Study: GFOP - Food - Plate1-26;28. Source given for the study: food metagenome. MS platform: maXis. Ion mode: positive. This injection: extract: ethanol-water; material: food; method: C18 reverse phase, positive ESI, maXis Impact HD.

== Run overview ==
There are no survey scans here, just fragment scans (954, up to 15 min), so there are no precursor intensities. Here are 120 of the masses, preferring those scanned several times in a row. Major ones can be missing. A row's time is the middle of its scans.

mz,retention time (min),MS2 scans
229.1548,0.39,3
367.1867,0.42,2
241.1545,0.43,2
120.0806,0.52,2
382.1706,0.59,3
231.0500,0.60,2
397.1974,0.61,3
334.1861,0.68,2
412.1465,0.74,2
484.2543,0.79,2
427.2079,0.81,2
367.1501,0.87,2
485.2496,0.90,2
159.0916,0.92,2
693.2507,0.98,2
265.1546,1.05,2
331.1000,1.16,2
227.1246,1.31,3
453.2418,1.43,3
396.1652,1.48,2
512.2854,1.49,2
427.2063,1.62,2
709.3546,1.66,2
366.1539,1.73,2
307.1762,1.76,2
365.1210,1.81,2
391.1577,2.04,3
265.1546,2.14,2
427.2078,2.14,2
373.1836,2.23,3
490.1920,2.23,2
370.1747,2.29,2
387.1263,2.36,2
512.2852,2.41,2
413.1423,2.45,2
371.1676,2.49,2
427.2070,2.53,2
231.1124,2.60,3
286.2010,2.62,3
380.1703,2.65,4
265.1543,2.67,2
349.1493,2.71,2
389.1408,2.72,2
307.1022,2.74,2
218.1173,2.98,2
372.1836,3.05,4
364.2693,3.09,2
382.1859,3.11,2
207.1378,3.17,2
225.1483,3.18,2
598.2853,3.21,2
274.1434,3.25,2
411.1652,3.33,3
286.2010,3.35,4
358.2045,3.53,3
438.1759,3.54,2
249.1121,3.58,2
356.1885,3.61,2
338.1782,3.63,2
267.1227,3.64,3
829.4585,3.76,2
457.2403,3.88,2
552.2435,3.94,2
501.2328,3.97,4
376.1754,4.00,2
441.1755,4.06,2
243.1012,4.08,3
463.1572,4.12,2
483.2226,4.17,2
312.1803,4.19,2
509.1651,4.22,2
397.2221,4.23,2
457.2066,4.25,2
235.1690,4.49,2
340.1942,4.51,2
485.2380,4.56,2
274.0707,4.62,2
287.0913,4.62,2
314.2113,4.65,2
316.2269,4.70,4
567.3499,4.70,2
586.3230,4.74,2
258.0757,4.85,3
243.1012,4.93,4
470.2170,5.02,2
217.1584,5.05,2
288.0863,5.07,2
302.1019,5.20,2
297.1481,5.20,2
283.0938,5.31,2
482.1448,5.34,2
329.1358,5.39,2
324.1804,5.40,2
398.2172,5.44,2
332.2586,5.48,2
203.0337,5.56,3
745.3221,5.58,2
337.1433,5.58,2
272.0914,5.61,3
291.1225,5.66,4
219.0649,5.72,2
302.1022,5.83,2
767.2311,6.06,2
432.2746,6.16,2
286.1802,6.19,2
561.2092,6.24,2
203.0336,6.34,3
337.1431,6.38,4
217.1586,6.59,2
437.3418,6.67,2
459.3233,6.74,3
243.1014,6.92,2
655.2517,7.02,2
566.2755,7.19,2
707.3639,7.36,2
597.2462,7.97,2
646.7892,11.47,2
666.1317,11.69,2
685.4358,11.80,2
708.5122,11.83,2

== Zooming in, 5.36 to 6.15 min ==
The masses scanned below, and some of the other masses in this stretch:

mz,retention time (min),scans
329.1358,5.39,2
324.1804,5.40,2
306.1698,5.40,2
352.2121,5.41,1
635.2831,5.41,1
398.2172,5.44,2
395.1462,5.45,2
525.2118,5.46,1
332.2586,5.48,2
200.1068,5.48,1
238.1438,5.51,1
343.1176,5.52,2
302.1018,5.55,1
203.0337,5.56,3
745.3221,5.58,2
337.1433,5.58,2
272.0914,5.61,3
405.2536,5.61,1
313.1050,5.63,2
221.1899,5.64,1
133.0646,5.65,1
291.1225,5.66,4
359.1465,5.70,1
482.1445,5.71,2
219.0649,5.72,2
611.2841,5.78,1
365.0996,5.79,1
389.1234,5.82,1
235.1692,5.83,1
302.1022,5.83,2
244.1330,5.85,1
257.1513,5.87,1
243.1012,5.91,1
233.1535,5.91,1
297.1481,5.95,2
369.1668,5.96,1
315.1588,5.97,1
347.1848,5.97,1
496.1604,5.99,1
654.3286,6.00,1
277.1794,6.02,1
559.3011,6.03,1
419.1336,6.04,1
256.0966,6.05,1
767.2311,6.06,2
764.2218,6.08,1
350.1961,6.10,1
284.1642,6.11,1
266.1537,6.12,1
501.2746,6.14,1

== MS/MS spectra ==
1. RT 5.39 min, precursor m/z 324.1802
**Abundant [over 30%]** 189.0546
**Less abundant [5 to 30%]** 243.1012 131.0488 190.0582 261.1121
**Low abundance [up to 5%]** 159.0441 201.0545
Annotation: Likely formula C17H22O5 ([M+NH4]+, ion C17H26NO5+). Some main peaks are unassigned, so the spectrum may be mixed.

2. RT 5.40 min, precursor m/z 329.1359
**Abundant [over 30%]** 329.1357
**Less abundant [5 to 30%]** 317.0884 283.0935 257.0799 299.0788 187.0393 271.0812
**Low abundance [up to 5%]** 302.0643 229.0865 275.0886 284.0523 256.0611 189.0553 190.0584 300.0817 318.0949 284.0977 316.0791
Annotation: Comes out with scan 1, and the two masses fit one molecule, C17H22O5, as [M+NH4]+ there and [M+Na]+ here. That would make the ion C17H22NaO5+.

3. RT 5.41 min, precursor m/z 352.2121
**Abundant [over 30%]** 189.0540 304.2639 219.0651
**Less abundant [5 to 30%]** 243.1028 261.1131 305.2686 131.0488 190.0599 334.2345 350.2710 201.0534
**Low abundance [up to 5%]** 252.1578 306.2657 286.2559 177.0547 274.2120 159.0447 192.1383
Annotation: Likely formula C19H26O5 ([M+NH4]+, ion C19H30NO5+). Some main peaks are unassigned, so the spectrum may be mixed.

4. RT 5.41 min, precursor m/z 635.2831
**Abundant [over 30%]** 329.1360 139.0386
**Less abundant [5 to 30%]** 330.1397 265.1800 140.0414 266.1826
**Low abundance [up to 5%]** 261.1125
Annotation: Appears at about the same time as scan 1, and together they fit one molecule, C17H22O5, as [M+NH4]+ there and [2M+Na]+ here. The ion is then C34H44NaO10+.
Fragment ions:
- 139.0386: C7H7O3+
- 265.1800: C16H25O3+
- 329.1360: C17H22NaO5+

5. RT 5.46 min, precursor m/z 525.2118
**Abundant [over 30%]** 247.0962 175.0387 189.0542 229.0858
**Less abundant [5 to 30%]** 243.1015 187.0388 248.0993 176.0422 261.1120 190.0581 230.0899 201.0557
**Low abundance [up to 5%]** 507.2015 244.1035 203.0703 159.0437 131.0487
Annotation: Likely formula C29H32O9 ([M+H]+, ion C29H33O9+). Estimated probability 0.89.
Fragment ions:
- 175.0387: C10H7O3+
- 187.0388: C11H7O3+
- 189.0542: C11H9O3+
- 229.0858: C14H13O3+
- 243.1015: C15H15O3+
- 247.0962: C14H15O4+
- 261.1120: C15H17O4+
- 507.2015: C29H31O8+ (H2O lost)
Candidates for C29H32O9 [M+H]+, with the chance of each:
- COc1ccc2ccc(=O)oc2c1CC(OC(Cc1c(O)ccc2ccc(=O)oc12)C(C)(C)O)C(C)(C)O (in silico), p=0.16
- not listed, p=0.84

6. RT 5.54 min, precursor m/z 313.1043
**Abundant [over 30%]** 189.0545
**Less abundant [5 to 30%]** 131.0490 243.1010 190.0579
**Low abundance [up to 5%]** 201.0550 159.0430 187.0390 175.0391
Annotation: Best ion formula, uncertain: C16H18NaO5+. Estimated probability 0.59.
Fragment ions:
- 131.0490: C9H7O+
- 159.0430: C10H7O2+
- 189.0545: C11H9O3+
- 201.0550: C12H9O3+
- 243.1010: C15H15O3+ (CH3NaO2 lost)

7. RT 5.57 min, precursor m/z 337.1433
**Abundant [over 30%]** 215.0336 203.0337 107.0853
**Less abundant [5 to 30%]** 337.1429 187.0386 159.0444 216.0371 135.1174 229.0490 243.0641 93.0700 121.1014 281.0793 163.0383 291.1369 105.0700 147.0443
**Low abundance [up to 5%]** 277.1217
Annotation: The ion is C21H21O4+. Estimated probability 1.00.
Fragment ions:
- 93.0700: C7H9+
- 105.0700: C8H9+
- 107.0853: C8H11+
- 121.1014: C9H13+
- 135.1174: C10H15+
- 147.0443: C9H7O2+
- 159.0444: C10H7O2+
- 163.0383: C9H7O3+
- 187.0386: C11H7O3+
- 203.0337: C11H7O4+
- 215.0336: C12H7O4+
- 229.0490: C13H9O4+
- 243.0641: C14H11O4+ (C7H10 lost)
- 277.1217: C19H17O2+ (C2H4O2 lost)
- 281.0793: C17H13O4+ (C4H8 lost)
- 291.1369: C20H19O2+ (CH2O2 lost)
- 337.1429: precursor

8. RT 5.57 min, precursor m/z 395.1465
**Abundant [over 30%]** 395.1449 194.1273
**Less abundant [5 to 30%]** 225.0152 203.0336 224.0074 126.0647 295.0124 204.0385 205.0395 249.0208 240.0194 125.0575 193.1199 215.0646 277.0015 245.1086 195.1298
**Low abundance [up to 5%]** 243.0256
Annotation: The ion is C21H24NaO6+.

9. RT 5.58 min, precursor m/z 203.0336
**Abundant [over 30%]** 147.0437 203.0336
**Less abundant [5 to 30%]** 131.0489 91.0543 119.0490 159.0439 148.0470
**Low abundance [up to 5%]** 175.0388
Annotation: The ion is C11H7O4+. Estimated probability 1.00.
Fragment ions:
- 119.0490: C8H7O+ (C3O3 lost)
- 131.0489: C9H7O+ (C2O3 lost)
- 147.0437: C9H7O2+ (C2O2 lost)
- 159.0439: C10H7O2+ (CO2 lost)
- 175.0388: C10H7O3+ (CO lost)
- 203.0336: precursor

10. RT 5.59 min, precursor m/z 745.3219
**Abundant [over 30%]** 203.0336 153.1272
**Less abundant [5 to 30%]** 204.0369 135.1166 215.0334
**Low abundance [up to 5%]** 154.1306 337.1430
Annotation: The ion is C42H49O12+. Estimated probability 1.00.
Fragment ions:
- 135.1166: C10H15+
- 153.1272: C10H17O+
- 203.0336: C11H7O4+
- 215.0334: C12H7O4+

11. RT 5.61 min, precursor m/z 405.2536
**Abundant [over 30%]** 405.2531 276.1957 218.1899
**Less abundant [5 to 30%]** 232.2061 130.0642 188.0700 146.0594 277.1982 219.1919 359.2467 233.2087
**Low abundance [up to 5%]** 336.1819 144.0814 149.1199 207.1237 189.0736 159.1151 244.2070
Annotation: Best ion formula, uncertain: C26H33N2O2+. Estimated probability 0.69.
Fragment ions:
- 130.0642: C9H8N+
- 144.0814: C10H10N+
- 146.0594: C9H8NO+
- 188.0700: C11H10NO2+
- 218.1899: C15H24N+
- 232.2061: C16H26N+
- 276.1957: C17H26NO2+
- 359.2467: C25H31N2+ (CH2O2 lost)
- 405.2531: precursor

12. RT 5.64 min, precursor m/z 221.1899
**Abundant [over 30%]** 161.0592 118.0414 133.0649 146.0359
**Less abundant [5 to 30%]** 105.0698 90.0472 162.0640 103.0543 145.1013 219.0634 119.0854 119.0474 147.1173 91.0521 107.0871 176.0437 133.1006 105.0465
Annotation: Likely formula C15H24O ([M+H]+, ion C15H25O+). Some main peaks are unassigned, so the spectrum may be mixed.

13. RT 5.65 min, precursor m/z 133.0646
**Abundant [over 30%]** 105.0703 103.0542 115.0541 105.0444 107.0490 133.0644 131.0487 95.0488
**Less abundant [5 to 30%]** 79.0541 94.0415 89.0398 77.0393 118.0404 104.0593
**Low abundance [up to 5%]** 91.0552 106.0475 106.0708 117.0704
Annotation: The ion is C9H9O+. Estimated probability 0.99.
Fragment ions:
- 77.0393: C6H5+ (C3H4O lost)
- 79.0541: C6H7+ (C3H2O lost)
- 94.0415: C6H6O+•
- 95.0488: C6H7O+ (C3H2 lost)
- 103.0542: C8H7+ (CH2O lost)
- 105.0703: C8H9+ (CO lost)
- 107.0490: C7H7O+ (C2H2 lost)
- 115.0541: C9H7+ (H2O lost)
- 118.0404: C8H6O+•
- 133.0644: precursor

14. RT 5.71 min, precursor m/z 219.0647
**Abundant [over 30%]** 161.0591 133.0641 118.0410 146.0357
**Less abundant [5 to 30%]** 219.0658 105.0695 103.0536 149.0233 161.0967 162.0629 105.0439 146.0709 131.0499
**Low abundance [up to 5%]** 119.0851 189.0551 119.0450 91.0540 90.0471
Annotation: The ion is C12H11O4+. Estimated probability 1.00.
Fragment ions:
- 91.0540: C7H7+
- 103.0536: C8H7+
- 105.0695: C8H9+
- 118.0410: C8H6O+•
- 119.0851: C9H11+ (C3O4 lost)
- 131.0499: C9H7O+ (C3H4O3 lost)
- 133.0641: C9H9O+ (C3H2O3 lost)
- 146.0357: C9H6O2+•
- 149.0233: C8H5O3+ (C4H6O lost)
- 161.0591: C10H9O2+ (C2H2O2 lost)
- 189.0551: C11H9O3+ (CH2O lost)
- 219.0658: precursor

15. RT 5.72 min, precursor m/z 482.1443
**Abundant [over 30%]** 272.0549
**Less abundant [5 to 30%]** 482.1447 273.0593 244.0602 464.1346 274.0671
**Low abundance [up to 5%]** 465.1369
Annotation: The ion is C25H24NO9+. Estimated probability 0.98. Likely class: Benzodioxanes.
Fragment ions:
- 244.0602: C13H10NO4+
- 272.0549: C14H10NO5+
- 464.1346: C25H22NO8+ (H2O lost)
- 482.1447: precursor

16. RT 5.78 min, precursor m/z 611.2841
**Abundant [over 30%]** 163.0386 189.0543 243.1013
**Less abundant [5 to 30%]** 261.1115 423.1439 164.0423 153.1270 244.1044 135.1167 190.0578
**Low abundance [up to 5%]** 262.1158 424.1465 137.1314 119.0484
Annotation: Likely formula C34H42O10 ([M+H]+, ion C34H43O10+). Estimated probability 0.72.
Fragment ions:
- 135.1167: C10H15+
- 153.1270: C10H17O+
- 163.0386: C9H7O3+
- 189.0543: C11H9O3+
- 243.1013: C15H15O3+
- 261.1115: C15H17O4+
- 423.1439: C24H23O7+

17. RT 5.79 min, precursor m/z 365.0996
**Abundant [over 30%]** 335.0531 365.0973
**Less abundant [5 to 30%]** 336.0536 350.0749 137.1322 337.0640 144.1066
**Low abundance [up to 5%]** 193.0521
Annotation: Tentatively 6-Demethoxytangeretin, COc1ccc(-c2cc(=O)c3c(OC)cc(OC)c(OC)c3o2)cc1 or a related isomer (C19H18O6, [M+Na]+). Estimated probability 0.61.
Fragment ions:
- 335.0531: C17H12NaO6+ (C2H6 lost)
- 350.0749: C18H15NaO6+•
- 365.0973: precursor

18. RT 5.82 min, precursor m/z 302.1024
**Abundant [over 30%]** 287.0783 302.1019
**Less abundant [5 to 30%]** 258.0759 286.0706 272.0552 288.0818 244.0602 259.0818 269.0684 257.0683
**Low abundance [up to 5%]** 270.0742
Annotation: Likely formula C16H15NO5 ([M+H]+, ion C16H16NO5+). Estimated probability 1.00.
Fragment ions:
- 244.0602: C13H10NO4+ (C3H6O lost)
- 258.0759: C14H12NO4+ (C2H4O lost)
- 272.0552: C14H10NO5+ (C2H6 lost)
- 286.0706: C15H12NO5+ (CH4 lost)
- 287.0783: C15H13NO5+•
- 302.1019: precursor
Candidates for C16H15NO5 [M+H]+, with the chance of each:
- Citpressine I, COc1cc(O)c2c(=O)c3ccc(O)c(OC)c3n(C)c2c1, p=0.32
- grandisine I, COc1cc(O)c2c(=O)c3ccc(OC)c(O)c3n(C)c2c1, p=0.09
- not listed, p=0.59

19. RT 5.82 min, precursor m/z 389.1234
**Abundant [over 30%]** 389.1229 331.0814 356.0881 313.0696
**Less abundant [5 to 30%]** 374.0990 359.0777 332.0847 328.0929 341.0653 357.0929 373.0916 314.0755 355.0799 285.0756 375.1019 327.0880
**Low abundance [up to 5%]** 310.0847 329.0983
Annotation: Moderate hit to Artemetin, COc1ccc(-c2oc3cc(OC)c(OC)c(O)c3c(=O)c2OC)cc1OC; C20H20O8 as [M+H]+. The formula is firmer than the structure.
Fragment ions:
- 285.0756: C16H13O5+
- 313.0696: C17H13O6+ (C3H8O2 lost)
- 328.0929: C18H16O6+•
- 331.0814: C17H15O7+ (C3H6O lost)
- 341.0653: C18H13O7+
- 355.0799: C19H15O7+
- 356.0881: C19H16O7+•
- 373.0916: C19H17O8+ (CH4 lost)
- 374.0990: C19H18O8+•
- 389.1229: precursor

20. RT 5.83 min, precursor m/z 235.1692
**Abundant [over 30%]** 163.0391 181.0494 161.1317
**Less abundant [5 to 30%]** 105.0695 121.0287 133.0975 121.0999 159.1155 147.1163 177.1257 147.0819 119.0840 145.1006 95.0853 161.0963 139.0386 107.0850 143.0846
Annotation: The ion is C15H23O2+.

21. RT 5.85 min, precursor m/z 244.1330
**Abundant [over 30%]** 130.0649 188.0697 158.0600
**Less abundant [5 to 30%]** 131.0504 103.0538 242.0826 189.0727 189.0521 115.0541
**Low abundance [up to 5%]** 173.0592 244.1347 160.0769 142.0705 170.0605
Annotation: Likely formula C15H17NO2 ([M+H]+, ion C15H18NO2+). Estimated probability 0.82.
Fragment ions:
- 103.0538: C8H7+
- 115.0541: C9H7+
- 130.0649: C9H8N+
- 158.0600: C10H8NO+ (C5H10O lost)
- 173.0592: C11H9O2+ (C4H9N lost)
- 188.0697: C11H10NO2+ (C4H8 lost)
- 244.1347: precursor
Candidates for C15H17NO2 [M+H]+, with the chance of each:
- Atanine, COc1c(CC=C(C)C)c(=O)[nH]c2ccccc12, p=0.46
- 2-methoxy-3-(3-methylbut-2-enyl)-1H-quinolin-4-one, COc1[nH]c2ccccc2c(=O)c1CC=C(C)C, p=0.04
- not listed, p=0.50

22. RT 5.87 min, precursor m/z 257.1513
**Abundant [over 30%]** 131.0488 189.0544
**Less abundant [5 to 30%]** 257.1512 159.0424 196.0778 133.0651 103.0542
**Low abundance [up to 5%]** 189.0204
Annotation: The ion is C15H22NaO2+. Another ion of the same compound would help confirm this. Estimated probability 0.97.
Fragment ions:
- 103.0542: C8H7+
- 131.0488: C9H7O+
- 133.0651: C9H9O+
- 159.0424: C8H8NaO2+ (C7H14 lost)
- 257.1512: precursor

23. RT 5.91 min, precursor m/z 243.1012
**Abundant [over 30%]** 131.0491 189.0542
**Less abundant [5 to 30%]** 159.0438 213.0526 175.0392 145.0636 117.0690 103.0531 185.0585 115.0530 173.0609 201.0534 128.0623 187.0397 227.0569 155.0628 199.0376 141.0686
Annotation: Best ion formula, uncertain: C15H15O3+. Another ion of the same compound would help confirm this. Estimated probability 0.73.
Fragment ions:
- 103.0531: C8H7+
- 117.0690: C9H9+
- 128.0623: C10H8+•
- 131.0491: C9H7O+
- 145.0636: C10H9O+ (C5H6O2 lost)
- 159.0438: C10H7O2+ (C5H8O lost)
- 175.0392: C10H7O3+ (C5H8 lost)
- 185.0585: C12H9O2+ (C3H6O lost)
- 187.0397: C11H7O3+ (C4H8 lost)
- 189.0542: C11H9O3+ (C4H6 lost)
- 201.0534: C12H9O3+ (C3H6 lost)

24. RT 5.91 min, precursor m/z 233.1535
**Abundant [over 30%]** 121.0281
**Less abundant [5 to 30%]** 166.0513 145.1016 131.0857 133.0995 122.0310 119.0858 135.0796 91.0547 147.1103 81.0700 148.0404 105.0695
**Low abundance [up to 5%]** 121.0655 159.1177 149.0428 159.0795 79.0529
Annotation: The ion is C15H21O2+. Estimated probability 0.99.
Fragment ions:
- 81.0700: C6H9+
- 91.0547: C7H7+
- 105.0695: C8H9+
- 119.0858: C9H11+
- 121.0281: C7H5O2+
- 121.0655: C8H9O+
- 131.0857: C10H11+
- 135.0796: C9H11O+ (C6H10O lost)
- 145.1016: C11H13+ (C4H8O2 lost)
- 159.0795: C11H11O+ (C4H10O lost)

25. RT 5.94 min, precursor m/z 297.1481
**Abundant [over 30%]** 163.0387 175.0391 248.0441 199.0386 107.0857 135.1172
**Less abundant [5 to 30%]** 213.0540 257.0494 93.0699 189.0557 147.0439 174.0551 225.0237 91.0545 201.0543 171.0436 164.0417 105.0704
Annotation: The ion is C19H21O3+. Estimated probability 1.00.
Fragment ions:
- 91.0545: C7H7+
- 93.0699: C7H9+
- 105.0704: C8H9+
- 107.0857: C8H11+
- 135.1172: C10H15+
- 147.0439: C9H7O2+
- 163.0387: C9H7O3+
- 171.0436: C11H7O2+
- 175.0391: C10H7O3+
- 199.0386: C12H7O3+ (C7H14 lost)
- 201.0543: C12H9O3+ (C7H12 lost)
- 213.0540: C13H9O3+ (C6H12 lost)

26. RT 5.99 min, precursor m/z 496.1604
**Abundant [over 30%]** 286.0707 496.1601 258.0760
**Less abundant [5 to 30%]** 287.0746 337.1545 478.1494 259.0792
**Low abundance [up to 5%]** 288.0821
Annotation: Likely formula C26H25NO9 ([M+H]+, ion C26H26NO9+). Estimated probability 0.78.
Fragment ions:
- 258.0760: C14H12NO4+
- 286.0707: C15H12NO5+
- 478.1494: C26H24NO8+ (H2O lost)
- 496.1601: precursor
Candidates for C26H25NO9 [M+H]+, with the chance of each:
- COc1cc(O)c2c(=O)c3ccc4c(c3n(C)c2c1)OC(CO)C(c1cc(OC)c(O)c(OC)c1)O4 (in silico), p=0.14
- not listed, p=0.86

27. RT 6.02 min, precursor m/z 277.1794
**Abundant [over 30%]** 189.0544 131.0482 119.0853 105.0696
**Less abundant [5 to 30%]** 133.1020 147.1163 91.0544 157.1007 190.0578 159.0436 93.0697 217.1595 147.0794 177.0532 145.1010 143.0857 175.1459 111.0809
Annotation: Likely formula C17H24O3 ([M+H]+, ion C17H25O3+). Estimated probability 0.83.
Fragment ions:
- 91.0544: C7H7+
- 93.0697: C7H9+
- 105.0696: C8H9+
- 111.0809: C7H11O+
- 119.0853: C9H11+
- 131.0482: C9H7O+
- 143.0857: C11H11+
- 145.1010: C11H13+
- 147.0794: C10H11O+
- 147.1163: C11H15+
- 157.1007: C12H13+

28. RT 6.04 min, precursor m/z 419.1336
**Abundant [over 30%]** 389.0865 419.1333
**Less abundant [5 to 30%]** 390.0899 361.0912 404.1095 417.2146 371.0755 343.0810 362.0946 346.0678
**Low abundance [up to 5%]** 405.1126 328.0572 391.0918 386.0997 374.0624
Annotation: Tentatively 7-Hydroxy-3,3',4',5,6,8-hexamethoxyflavone, COc1ccc(-c2oc3c(OC)c(O)c(OC)c(OC)c3c(=O)c2OC)cc1OC or a related isomer (C21H22O9, [M+H]+). Estimated probability 0.53.
Fragment ions:
- 343.0810: C18H15O7+ (C3H8O2 lost)
- 361.0912: C18H17O8+ (C3H6O lost)
- 371.0755: C19H15O8+
- 389.0865: C19H17O9+ (C2H6 lost)
- 404.1095: C20H20O9+•
- 419.1333: precursor

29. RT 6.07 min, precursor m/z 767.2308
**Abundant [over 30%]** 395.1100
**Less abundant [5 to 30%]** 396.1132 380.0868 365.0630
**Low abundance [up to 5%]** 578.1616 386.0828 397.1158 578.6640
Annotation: The ion is C40H40NaO14+. Estimated probability 1.00.
Fragment ions:
- 365.0630: C18H14NaO7+
- 380.0868: C19H17NaO7+•
- 395.1100: C20H20NaO7+

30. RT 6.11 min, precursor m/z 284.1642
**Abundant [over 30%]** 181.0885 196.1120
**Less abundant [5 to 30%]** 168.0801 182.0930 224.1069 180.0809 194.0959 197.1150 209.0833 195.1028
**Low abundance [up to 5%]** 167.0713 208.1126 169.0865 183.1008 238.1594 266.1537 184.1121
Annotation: Likely formula C18H21NO2 ([M+H]+, ion C18H22NO2+). Estimated probability 0.88.
Fragment ions:
- 168.0801: C12H10N+
- 180.0809: C13H10N+
- 181.0885: C13H11N+•
- 194.0959: C14H12N+ (C4H10O2 lost)
- 196.1120: C14H14N+ (C4H8O2 lost)
- 208.1126: C15H14N+ (C3H8O2 lost)
- 224.1069: C15H14NO+ (C3H8O lost)

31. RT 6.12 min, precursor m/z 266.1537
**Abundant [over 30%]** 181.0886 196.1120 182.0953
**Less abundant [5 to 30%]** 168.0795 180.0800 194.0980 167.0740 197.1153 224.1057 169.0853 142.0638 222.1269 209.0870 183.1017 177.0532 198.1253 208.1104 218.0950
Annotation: Elutes with scan 30, and together they fit one molecule, C18H21NO2, as [M+H]+ there and [M+H-H2O]+ here. So this ion is probably C18H20NO+.
Fragment ions:
- 180.0800: C13H10N+ (C5H10O lost)
- 181.0886: C13H11N+•
- 182.0953: C13H12N+ (C5H8O lost)
- 196.1120: C14H14N+ (C4H6O lost)
- 222.1269: C16H16N+ (C2H4O lost)

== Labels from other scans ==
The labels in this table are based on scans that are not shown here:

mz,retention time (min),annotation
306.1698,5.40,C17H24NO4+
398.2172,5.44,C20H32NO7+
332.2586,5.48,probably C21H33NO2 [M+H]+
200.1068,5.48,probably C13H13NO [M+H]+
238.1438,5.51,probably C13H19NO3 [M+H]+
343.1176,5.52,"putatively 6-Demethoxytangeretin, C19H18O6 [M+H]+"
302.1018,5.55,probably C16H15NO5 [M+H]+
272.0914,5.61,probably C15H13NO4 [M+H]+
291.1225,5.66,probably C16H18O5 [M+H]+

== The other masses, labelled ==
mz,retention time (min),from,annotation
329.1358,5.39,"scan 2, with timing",probably [M+Na]+ of the molecule that gives 324.1804 (C17H22O5)
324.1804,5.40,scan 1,probably C17H22O5 [M+NH4]+ (the spectrum may be mixed)
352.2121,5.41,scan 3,probably C19H26O5 [M+NH4]+ (the spectrum may be mixed)
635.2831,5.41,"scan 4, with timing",probably [2M+Na]+ of the molecule that gives 324.1804 (C17H22O5)
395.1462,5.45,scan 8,probably C21H24NaO6+
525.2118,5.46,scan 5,probably C29H32O9 [M+H]+
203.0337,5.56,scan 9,C11H7O4+
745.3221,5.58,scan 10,C42H49O12+
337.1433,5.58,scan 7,C21H21O4+
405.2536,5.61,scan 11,tentatively C26H33N2O2+
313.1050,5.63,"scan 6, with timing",probably [M+Na]+ of the molecule that gives 291.1225 (C16H18O5)
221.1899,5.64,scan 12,probably C15H24O [M+H]+ (the spectrum may be mixed)
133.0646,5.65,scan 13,C9H9O+
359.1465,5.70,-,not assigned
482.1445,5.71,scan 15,C25H24NO9+
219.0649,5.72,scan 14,C12H11O4+
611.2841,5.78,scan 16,probably C34H42O10 [M+H]+
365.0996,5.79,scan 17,"tentatively 6-Demethoxytangeretin or an isomer, C19H18O6 [M+Na]+"
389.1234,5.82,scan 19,"tentatively Artemetin or an isomer, C20H20O8 [M+H]+"
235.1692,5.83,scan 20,probably C15H23O2+
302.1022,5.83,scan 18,probably C16H15NO5 [M+H]+
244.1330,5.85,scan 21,probably C15H17NO2 [M+H]+
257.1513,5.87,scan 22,probably C15H22NaO2+
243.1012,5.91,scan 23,tentatively C15H15O3+
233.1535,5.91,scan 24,C15H21O2+
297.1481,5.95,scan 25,C19H21O3+
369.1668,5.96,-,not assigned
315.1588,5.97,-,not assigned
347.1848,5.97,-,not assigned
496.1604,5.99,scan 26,probably C26H25NO9 [M+H]+
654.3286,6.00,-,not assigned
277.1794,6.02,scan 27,probably C17H24O3 [M+H]+
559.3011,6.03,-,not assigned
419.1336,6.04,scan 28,"tentatively 7-Hydroxy-3,3',4',5,6,8-hexamethoxyflavone or an isomer, C21H22O9 [M+H]+"
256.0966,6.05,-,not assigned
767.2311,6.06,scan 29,C40H40NaO14+
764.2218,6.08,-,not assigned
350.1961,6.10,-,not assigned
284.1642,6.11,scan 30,probably C18H21NO2 [M+H]+
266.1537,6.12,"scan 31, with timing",probably [M+H-H2O]+ of the molecule that gives 284.1642 (C18H21NO2)
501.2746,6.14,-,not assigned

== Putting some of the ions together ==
- At 5.40 min, 3 masses probably come from one molecule, C17H22O5: 324.1804 [M+NH4]+, 329.1358 [M+Na]+ and 635.2831 [2M+Na]+.
- At 5.66 min, 2 masses probably come from one molecule, C16H18O5: 291.1225 [M+H]+ and 313.1050 [M+Na]+.
- At 6.11 min, 2 masses probably come from one molecule, C18H21NO2: 284.1642 [M+H]+ and 266.1537 [M+H-H2O]+.